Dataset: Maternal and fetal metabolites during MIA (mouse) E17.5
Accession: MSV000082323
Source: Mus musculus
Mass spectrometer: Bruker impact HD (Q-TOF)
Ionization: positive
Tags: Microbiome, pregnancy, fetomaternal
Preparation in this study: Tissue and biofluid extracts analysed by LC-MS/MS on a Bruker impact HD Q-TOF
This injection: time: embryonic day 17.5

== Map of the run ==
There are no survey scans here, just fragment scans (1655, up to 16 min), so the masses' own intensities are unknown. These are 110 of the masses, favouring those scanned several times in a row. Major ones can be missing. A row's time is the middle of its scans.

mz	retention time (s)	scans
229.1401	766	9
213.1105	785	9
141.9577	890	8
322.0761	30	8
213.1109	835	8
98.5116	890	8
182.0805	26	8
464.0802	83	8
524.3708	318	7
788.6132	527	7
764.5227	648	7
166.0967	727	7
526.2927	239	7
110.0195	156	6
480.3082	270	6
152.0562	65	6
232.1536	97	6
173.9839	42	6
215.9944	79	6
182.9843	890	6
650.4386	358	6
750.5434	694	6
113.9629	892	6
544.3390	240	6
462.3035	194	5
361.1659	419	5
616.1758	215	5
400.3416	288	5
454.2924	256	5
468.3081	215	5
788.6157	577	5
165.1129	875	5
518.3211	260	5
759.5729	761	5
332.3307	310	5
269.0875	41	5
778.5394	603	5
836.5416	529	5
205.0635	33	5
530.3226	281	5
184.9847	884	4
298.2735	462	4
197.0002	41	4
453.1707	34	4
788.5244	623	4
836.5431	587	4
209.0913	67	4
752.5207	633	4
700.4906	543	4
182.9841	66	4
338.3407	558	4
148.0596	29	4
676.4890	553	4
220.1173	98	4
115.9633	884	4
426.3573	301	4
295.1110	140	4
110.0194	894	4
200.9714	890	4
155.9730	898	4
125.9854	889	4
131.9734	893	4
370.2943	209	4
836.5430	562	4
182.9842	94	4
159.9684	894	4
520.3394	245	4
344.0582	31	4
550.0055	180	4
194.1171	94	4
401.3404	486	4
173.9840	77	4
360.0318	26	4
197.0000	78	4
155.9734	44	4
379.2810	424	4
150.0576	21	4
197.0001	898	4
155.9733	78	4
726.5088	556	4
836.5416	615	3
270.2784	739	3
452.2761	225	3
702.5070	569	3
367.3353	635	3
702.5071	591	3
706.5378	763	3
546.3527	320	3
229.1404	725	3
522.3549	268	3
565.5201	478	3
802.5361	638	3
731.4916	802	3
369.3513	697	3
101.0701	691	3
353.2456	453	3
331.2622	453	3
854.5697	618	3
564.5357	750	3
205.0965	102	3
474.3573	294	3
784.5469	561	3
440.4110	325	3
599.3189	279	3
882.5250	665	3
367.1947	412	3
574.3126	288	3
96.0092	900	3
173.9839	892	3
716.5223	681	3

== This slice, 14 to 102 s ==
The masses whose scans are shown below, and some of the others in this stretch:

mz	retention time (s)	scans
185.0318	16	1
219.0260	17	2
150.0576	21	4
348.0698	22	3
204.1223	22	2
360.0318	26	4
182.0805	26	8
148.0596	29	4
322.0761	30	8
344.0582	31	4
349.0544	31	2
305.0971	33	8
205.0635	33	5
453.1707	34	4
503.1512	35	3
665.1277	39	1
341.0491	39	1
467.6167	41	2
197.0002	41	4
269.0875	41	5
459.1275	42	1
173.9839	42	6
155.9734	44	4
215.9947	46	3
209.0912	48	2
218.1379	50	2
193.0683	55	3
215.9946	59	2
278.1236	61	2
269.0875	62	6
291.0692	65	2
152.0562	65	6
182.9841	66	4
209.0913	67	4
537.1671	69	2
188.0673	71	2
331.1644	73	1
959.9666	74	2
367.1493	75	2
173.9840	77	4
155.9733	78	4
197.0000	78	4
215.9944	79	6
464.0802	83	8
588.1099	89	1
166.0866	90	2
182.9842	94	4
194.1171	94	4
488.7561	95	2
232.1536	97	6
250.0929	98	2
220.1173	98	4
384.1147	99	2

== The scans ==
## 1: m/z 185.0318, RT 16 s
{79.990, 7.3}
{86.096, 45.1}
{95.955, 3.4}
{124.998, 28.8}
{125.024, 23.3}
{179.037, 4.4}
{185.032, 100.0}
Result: Ion formula probably C5H10KN2O3+. This ion alone may not settle the call.

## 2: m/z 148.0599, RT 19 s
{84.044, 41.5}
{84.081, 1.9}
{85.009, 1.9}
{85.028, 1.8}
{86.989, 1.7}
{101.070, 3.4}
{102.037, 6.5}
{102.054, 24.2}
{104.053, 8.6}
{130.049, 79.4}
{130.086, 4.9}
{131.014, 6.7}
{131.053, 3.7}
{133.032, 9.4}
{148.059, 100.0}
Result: [M+H]+ of C5H9NO4: glutamic acid, NC(CCC(=O)O)C(=O)O.
Candidates for C5H9NO4 [M+H]+, with the chance of each: glutamic acid, NC(CCC(=O)O)C(=O)O 0.94 | something else 0.06
Peak assignments: 84.044 C4H6NO+ (loss of CH2O2 + H2O) | 102.054 C4H8NO2+ (loss of CH2O2) | 130.049 C5H8NO3+ (loss of H2O) | 148.059 precursor

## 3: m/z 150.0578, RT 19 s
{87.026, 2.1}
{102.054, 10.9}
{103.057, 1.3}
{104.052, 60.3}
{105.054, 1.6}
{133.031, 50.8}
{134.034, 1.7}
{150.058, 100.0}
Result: [M+H]+ of C5H11NO2S: Methionine, CSCCC(N)C(=O)O. Likely class: Carboxylic acids and derivatives.
Candidates for C5H11NO2S [M+H]+, with the chance of each: Methionine, CSCCC(N)C(=O)O 0.91 | something else 0.09
Peak assignments: 102.054 C4H8NO2+ (loss of CH4S) | 104.052 C4H10NS+ (loss of CH2O2) | 133.031 C5H9O2S+ (loss of NH3) | 150.058 precursor

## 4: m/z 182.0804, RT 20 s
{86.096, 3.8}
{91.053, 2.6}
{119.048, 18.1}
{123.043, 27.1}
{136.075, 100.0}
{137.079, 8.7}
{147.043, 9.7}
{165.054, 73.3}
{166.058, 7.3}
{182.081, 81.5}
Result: Level 2: Tyrosine | C9H11NO3 | [M+H]+ | NC(Cc1ccc(O)cc1)C(=O)O.
Peak assignments: 91.053 C7H7+ (loss of C2H5NO3) | 119.048 C8H7O+ (loss of CH5NO2) | 123.043 C7H7O2+ (loss of C2H5NO) | 136.075 C8H10NO+ (loss of CH2O2) | 147.043 C9H7O2+ (loss of H2O + NH3) | 165.054 C9H9O3+ (loss of NH3) | 182.081 precursor

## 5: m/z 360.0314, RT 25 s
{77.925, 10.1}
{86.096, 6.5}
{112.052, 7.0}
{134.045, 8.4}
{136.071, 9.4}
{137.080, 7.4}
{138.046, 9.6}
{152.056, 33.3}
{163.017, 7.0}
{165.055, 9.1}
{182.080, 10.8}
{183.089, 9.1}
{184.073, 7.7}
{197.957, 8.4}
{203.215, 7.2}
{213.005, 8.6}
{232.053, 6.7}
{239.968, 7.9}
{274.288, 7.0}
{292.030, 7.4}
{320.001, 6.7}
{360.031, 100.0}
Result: Low-mass fragments fit 86.096 C5H12N+.

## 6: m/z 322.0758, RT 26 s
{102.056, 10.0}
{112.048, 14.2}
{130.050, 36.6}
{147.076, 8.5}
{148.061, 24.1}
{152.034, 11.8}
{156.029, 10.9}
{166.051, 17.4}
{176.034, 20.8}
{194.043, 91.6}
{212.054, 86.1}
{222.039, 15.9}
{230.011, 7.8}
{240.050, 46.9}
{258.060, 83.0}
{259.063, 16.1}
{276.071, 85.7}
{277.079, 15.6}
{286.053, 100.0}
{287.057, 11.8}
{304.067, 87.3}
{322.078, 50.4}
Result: C11H16NO10+; most likely C11H15NO10 as [M+H]+. No structure assigned. Likely class: Carboxylic acids and derivatives.
Candidates for C11H15NO10 [M+H]+, with the chance of each: O=C(O)CCC(NC(=O)CC(O)(CC(=O)O)C(=O)O)C(=O)O 0.19 | O=C(O)CCC(NC(=O)C(O)(CC(=O)O)CC(=O)O)C(=O)O 0.06 | something else 0.75
Peak assignments: 130.050 C5H8NO3+ | 148.061 C5H10NO4+ | 152.034 C7H6NO3+ | 156.029 C6H6NO4+ | 176.034 C9H6NO3+ | 194.043 C9H8NO4+ | 212.054 C9H10NO5+ | 222.039 C10H8NO5+ | 240.050 C10H10NO6+ | 258.060 C10H12NO7+ (loss of CH2O2 + H2O) | 276.071 C10H14NO8+ (loss of CH2O2) | 277.079 C10H15NO8+• | 286.053 C11H12NO8+ (loss of 2 H2O) | 322.078 precursor

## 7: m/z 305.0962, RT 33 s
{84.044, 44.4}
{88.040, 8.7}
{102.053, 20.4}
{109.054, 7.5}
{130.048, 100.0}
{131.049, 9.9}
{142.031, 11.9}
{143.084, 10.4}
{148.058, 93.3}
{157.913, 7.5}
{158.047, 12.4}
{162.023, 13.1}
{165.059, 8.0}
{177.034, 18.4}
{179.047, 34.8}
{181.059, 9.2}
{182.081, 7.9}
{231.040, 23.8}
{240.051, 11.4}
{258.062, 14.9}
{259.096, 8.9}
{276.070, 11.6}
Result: Composition C11H17N2O8+; not identified further. This scan alone may not settle the call.

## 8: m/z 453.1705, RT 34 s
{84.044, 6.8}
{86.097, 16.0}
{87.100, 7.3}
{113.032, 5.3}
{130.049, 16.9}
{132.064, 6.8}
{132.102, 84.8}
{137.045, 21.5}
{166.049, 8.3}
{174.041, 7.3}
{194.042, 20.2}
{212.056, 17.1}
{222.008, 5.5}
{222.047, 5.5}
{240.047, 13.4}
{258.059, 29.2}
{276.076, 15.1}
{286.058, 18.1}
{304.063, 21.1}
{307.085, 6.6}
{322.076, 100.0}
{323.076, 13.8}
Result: Low-mass fragments fit 132.102 C6H14NO2+, 130.049 C5H8NO3+, 86.097 C5H12N+, 84.044 C4H6NO+. Commonly read as 86.097 (leucine or isoleucine immonium), though other structures fit.

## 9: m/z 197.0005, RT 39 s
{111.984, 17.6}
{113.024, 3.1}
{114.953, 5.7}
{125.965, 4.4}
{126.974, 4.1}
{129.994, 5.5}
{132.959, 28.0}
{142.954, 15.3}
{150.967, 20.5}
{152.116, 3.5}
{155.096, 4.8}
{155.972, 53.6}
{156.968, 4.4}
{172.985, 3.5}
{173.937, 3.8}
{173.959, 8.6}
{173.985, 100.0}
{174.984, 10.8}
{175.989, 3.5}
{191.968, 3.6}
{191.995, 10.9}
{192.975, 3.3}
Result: Likely inorganic or metal-containing ion.

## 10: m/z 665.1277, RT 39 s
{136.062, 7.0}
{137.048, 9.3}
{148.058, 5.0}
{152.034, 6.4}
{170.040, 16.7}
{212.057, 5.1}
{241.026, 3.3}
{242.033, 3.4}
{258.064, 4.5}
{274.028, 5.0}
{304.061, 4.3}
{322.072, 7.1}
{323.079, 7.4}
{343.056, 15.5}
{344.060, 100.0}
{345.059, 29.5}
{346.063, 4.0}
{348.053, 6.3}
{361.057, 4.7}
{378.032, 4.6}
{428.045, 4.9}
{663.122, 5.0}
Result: C22H30N2NaO20+; most likely C11H15NO10 as [2M+Na]+. No structure assigned. This ion alone may not settle the call.
Peak assignments: 152.034 C7H6NO3+ | 344.060 C13H14NO10+ | 345.059 C17H13O8+ | 348.053 C10H15NNaO11+ | 428.045 C16H14NO13+

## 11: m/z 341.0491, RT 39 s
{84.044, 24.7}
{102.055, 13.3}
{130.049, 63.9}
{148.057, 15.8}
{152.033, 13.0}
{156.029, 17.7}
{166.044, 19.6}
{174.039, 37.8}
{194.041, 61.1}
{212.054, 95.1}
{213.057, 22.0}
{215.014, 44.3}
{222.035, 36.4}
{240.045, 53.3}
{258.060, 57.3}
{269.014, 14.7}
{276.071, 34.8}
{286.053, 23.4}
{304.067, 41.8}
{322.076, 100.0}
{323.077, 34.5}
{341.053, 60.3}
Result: Low-mass fragments fit 156.029 C6H6NO4+, 130.049 C5H8NO3+, 84.044 C4H6NO+. Commonly read as 84.044 (glutamate or glutamine fragment), though other structures fit.

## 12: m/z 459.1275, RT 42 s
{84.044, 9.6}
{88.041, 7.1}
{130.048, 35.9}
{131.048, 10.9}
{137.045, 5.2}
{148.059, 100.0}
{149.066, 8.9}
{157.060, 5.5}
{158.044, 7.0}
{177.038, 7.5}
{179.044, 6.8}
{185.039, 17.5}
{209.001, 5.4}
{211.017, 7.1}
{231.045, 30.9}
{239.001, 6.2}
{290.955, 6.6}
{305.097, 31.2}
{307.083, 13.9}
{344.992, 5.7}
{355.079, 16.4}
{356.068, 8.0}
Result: Likely metal adduct ion.

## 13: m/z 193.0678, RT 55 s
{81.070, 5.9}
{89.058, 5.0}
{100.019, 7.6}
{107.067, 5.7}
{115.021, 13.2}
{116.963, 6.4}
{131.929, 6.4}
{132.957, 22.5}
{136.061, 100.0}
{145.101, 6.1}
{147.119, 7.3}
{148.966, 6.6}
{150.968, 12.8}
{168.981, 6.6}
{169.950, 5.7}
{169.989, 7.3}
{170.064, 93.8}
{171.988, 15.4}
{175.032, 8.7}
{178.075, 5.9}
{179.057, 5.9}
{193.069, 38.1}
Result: Mass differences fit C6H6 to 115.021. Low-mass fragments fit 145.101 C11H13+, 81.070 C6H9+.

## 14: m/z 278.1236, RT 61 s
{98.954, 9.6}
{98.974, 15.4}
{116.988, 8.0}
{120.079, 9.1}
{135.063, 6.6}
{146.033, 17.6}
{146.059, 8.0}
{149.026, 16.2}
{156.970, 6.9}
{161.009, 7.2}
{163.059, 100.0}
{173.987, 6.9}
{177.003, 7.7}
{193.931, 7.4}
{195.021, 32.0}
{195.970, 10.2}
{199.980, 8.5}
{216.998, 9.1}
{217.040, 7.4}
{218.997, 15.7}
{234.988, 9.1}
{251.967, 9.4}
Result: Ion formula probably C12H16N5O3+. Much of the strong signal is not assigned to this ion.

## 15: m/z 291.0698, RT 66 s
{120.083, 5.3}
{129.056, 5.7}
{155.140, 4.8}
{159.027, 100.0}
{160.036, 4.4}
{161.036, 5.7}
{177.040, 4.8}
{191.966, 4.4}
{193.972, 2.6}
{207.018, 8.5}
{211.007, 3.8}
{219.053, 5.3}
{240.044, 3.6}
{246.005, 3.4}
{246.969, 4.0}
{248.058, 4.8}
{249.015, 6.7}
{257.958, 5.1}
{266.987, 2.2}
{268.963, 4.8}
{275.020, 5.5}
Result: Likely Inosine, O=c1nc[nH]c2c1ncn2C1OC(CO)C(O)C1O (C10H12N4O5, [M+Na]+). This ion alone may not settle the call.
Peak assignments: 159.027 C5H4N4NaO+ | 177.040 C7H5N4O2+

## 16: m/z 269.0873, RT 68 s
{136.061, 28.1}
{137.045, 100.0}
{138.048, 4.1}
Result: Elutes with scan 15, and together they fit one molecule, C10H12N4O5, as [M+Na]+ there and [M+H]+ here. [M+H]+ of C10H12N4O5: Inosine, O=c1nc[nH]c2c1ncn2C1OC(CO)C(O)C1O. Likely class: Purine nucleosides.
Candidates for C10H12N4O5 [M+H]+, with the chance of each: Inosine, O=c1nc[nH]c2c1ncn2C1OC(CO)C(O)C1O 0.91 | something else 0.09
Peak assignments: 137.045 C5H5N4O+ from *n1cnc2c(=O)nc[nH]c21

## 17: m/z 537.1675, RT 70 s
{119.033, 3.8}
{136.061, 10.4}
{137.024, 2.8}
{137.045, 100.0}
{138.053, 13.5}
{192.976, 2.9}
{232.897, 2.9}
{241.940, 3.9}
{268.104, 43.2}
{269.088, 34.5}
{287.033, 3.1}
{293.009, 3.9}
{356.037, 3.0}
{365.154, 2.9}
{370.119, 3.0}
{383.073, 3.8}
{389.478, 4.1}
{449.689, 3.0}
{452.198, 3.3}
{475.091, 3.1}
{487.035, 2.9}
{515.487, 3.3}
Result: Elutes with scan 15, and the two masses fit one molecule, C10H12N4O5, as [M+Na]+ there and [2M+H]+ here. That would make the ion C20H25N8O10+.
Peak assignments: 137.045 C5H5N4O+ | 138.053 C5H6N4O+•

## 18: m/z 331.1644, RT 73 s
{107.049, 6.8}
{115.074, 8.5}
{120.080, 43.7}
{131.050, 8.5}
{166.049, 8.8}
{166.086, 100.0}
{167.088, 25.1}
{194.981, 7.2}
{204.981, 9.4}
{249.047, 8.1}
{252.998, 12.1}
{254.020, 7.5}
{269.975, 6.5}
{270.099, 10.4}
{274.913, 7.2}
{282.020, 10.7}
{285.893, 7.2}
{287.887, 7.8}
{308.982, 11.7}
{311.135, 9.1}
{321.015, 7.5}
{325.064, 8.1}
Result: Composition C18H23N2O4+; not identified further.
Peak assignments: 107.049 C7H7O+ | 115.074 C6H11O2+ | 120.080 C8H10N+ | 166.049 C8H8NO3+ | 166.086 C9H12NO2+ | 270.099 C15H14N2O3+•

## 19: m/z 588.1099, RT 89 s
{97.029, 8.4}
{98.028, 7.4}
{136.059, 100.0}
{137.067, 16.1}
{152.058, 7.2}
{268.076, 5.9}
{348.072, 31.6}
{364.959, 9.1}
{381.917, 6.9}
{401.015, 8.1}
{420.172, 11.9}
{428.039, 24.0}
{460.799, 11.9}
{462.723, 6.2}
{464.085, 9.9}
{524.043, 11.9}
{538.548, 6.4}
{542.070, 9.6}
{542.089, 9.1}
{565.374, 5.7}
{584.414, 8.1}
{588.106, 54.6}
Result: C17H28N5O14P2+; most likely C17H27N5O14P2 as [M+H]+. No structure assigned. Likely class: Purine nucleotides.
Candidates for C17H27N5O14P2 [M+H]+, with the chance of each: CCOC1OC(COP(=O)(O)OP(=O)(O)OCC2OC(n3cnc4c(N)ncnc43)C(O)C2O)C(O)C1O 0.45 | Nc1ncnc2c1ncn2C1OC(COP(=O)(O)OP(=O)(O)OC2CC(CO)C(O)C(O)C2O)C(O)C1O 0.07 | CC1OC(COP(=O)(O)OP(=O)(O)OCC2OC(n3cnc4c(N)ncnc43)C(O)C2O)C(O)C(O)C1O (in silico) 0.03 | something else 0.45
Peak assignments: 136.059 C4H10NO4+ | 348.072 C15H15N3O5P+ | 401.015 C10H15N2O11P2+ | 420.172 C15H26N5O9+ | 428.039 C15H16N3O8P2+ | 524.043 C16H20N3O13P2+ | 588.106 precursor

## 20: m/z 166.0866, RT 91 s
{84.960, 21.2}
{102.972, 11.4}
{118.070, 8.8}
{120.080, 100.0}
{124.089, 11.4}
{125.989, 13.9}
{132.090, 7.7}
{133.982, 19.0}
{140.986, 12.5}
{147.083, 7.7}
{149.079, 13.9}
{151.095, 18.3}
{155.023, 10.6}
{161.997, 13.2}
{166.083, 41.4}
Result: Ion formula probably C9H12NO2+. This scan alone may not settle the call.

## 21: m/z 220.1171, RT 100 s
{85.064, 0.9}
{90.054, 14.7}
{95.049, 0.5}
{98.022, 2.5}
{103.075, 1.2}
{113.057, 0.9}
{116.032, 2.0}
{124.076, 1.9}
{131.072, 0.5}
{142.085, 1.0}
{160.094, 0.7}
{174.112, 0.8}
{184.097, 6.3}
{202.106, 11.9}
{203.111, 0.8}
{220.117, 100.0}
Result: C9H17NO5, seen as [M+H]+. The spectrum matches pantothenic acid, CC(C)(CO)C(O)C(=O)NCCC(=O)O (MSI level 2).
Peak assignments: 85.064 C5H9O+ | 90.054 C3H8NO2+ | 95.049 C6H7O+ | 98.022 C4H4NO2+ | 103.075 C5H11O2+ from *C(O)C(C)(C)CO | 124.076 C7H10NO+ | 142.085 C7H12NO2+ (loss of C2H6O3) | 174.112 C8H16NO3+ (loss of CH2O2) | 184.097 C9H14NO3+ (loss of 2 H2O) | 202.106 C9H16NO4+ (loss of H2O) | 220.117 precursor

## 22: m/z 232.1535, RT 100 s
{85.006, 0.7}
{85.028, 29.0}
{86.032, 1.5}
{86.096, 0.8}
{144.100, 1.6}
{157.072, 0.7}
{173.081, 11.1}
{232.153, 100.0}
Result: [M+H]+ of CAR 4:0, C11H21NO4; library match, given at the level the spectrum supports. The spectrum gives chain length, not branching or attachment site. Class: acylcarnitine.
Peak assignments: 85.028 C4H5O2+ | 173.081 C8H13O4+ (loss of C3H9N) | 232.153 precursor

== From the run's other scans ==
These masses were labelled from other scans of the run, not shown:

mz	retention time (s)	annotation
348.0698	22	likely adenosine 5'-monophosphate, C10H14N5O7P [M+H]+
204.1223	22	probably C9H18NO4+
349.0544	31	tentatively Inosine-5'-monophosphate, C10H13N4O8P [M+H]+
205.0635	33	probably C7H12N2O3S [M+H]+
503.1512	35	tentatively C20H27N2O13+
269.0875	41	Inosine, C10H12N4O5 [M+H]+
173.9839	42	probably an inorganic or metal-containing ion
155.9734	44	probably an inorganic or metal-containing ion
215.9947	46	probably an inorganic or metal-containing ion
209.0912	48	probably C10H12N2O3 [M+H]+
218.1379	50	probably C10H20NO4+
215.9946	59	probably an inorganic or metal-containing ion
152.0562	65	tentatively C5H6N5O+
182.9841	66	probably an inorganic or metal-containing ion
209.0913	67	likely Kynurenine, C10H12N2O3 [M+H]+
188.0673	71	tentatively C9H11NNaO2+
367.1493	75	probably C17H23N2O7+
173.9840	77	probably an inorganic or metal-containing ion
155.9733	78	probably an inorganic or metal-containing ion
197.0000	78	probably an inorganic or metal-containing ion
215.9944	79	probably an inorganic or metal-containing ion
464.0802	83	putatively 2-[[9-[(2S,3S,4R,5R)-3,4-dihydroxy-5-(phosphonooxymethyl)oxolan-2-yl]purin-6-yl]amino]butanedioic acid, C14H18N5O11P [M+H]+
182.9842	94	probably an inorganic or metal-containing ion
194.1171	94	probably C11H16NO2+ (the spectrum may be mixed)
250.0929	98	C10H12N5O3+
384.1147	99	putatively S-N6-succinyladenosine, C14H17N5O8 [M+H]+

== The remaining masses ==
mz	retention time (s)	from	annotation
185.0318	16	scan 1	tentatively C5H10KN2O3+
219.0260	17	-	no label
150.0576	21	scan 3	Methionine, C5H11NO2S [M+H]+
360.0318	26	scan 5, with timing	probably [M+K]+ of the molecule that gives 322.0761 (C11H15NO10)
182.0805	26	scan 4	putatively Tyrosine, C9H11NO3 [M+H]+
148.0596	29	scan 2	glutamic acid, C5H9NO4 [M+H]+
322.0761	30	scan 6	probably C11H15NO10 [M+H]+
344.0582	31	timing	probably [M+Na]+ of the molecule that gives 322.0761 (C11H15NO10)
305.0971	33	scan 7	probably C11H17N2O8+
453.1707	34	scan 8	no label
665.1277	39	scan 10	probably C11H15NO10 [2M+Na]+
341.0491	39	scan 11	no label
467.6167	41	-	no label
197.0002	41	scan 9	probably an inorganic or metal-containing ion
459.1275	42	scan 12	probably a metal adduct ion
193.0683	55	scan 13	no label
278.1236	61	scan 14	tentatively C12H16N5O3+ (the spectrum may be mixed)
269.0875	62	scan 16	Inosine, C10H12N4O5 [M+H]+
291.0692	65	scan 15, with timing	probably [M+Na]+ of the molecule that gives 269.0875 (Inosine)
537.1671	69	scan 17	C20H25N8O10+
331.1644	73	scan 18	C18H23N2O4+
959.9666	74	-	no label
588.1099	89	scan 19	probably C17H27N5O14P2 [M+H]+
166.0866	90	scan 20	tentatively C9H12NO2+
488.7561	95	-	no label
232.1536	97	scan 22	putatively CAR 4:0, C11H21NO4 [M+H]+
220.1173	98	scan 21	putatively pantothenic acid, C9H17NO5 [M+H]+

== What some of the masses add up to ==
- At 30 s, 3 masses probably come from one molecule, C11H15NO10: 322.0761 [M+H]+, 344.0582 [M+Na]+ and 360.0318 [M+K]+.
- At 62 s, 2 masses probably come from one molecule, Inosine (C10H12N4O5): 269.0875 [M+H]+ and 291.0692 [M+Na]+.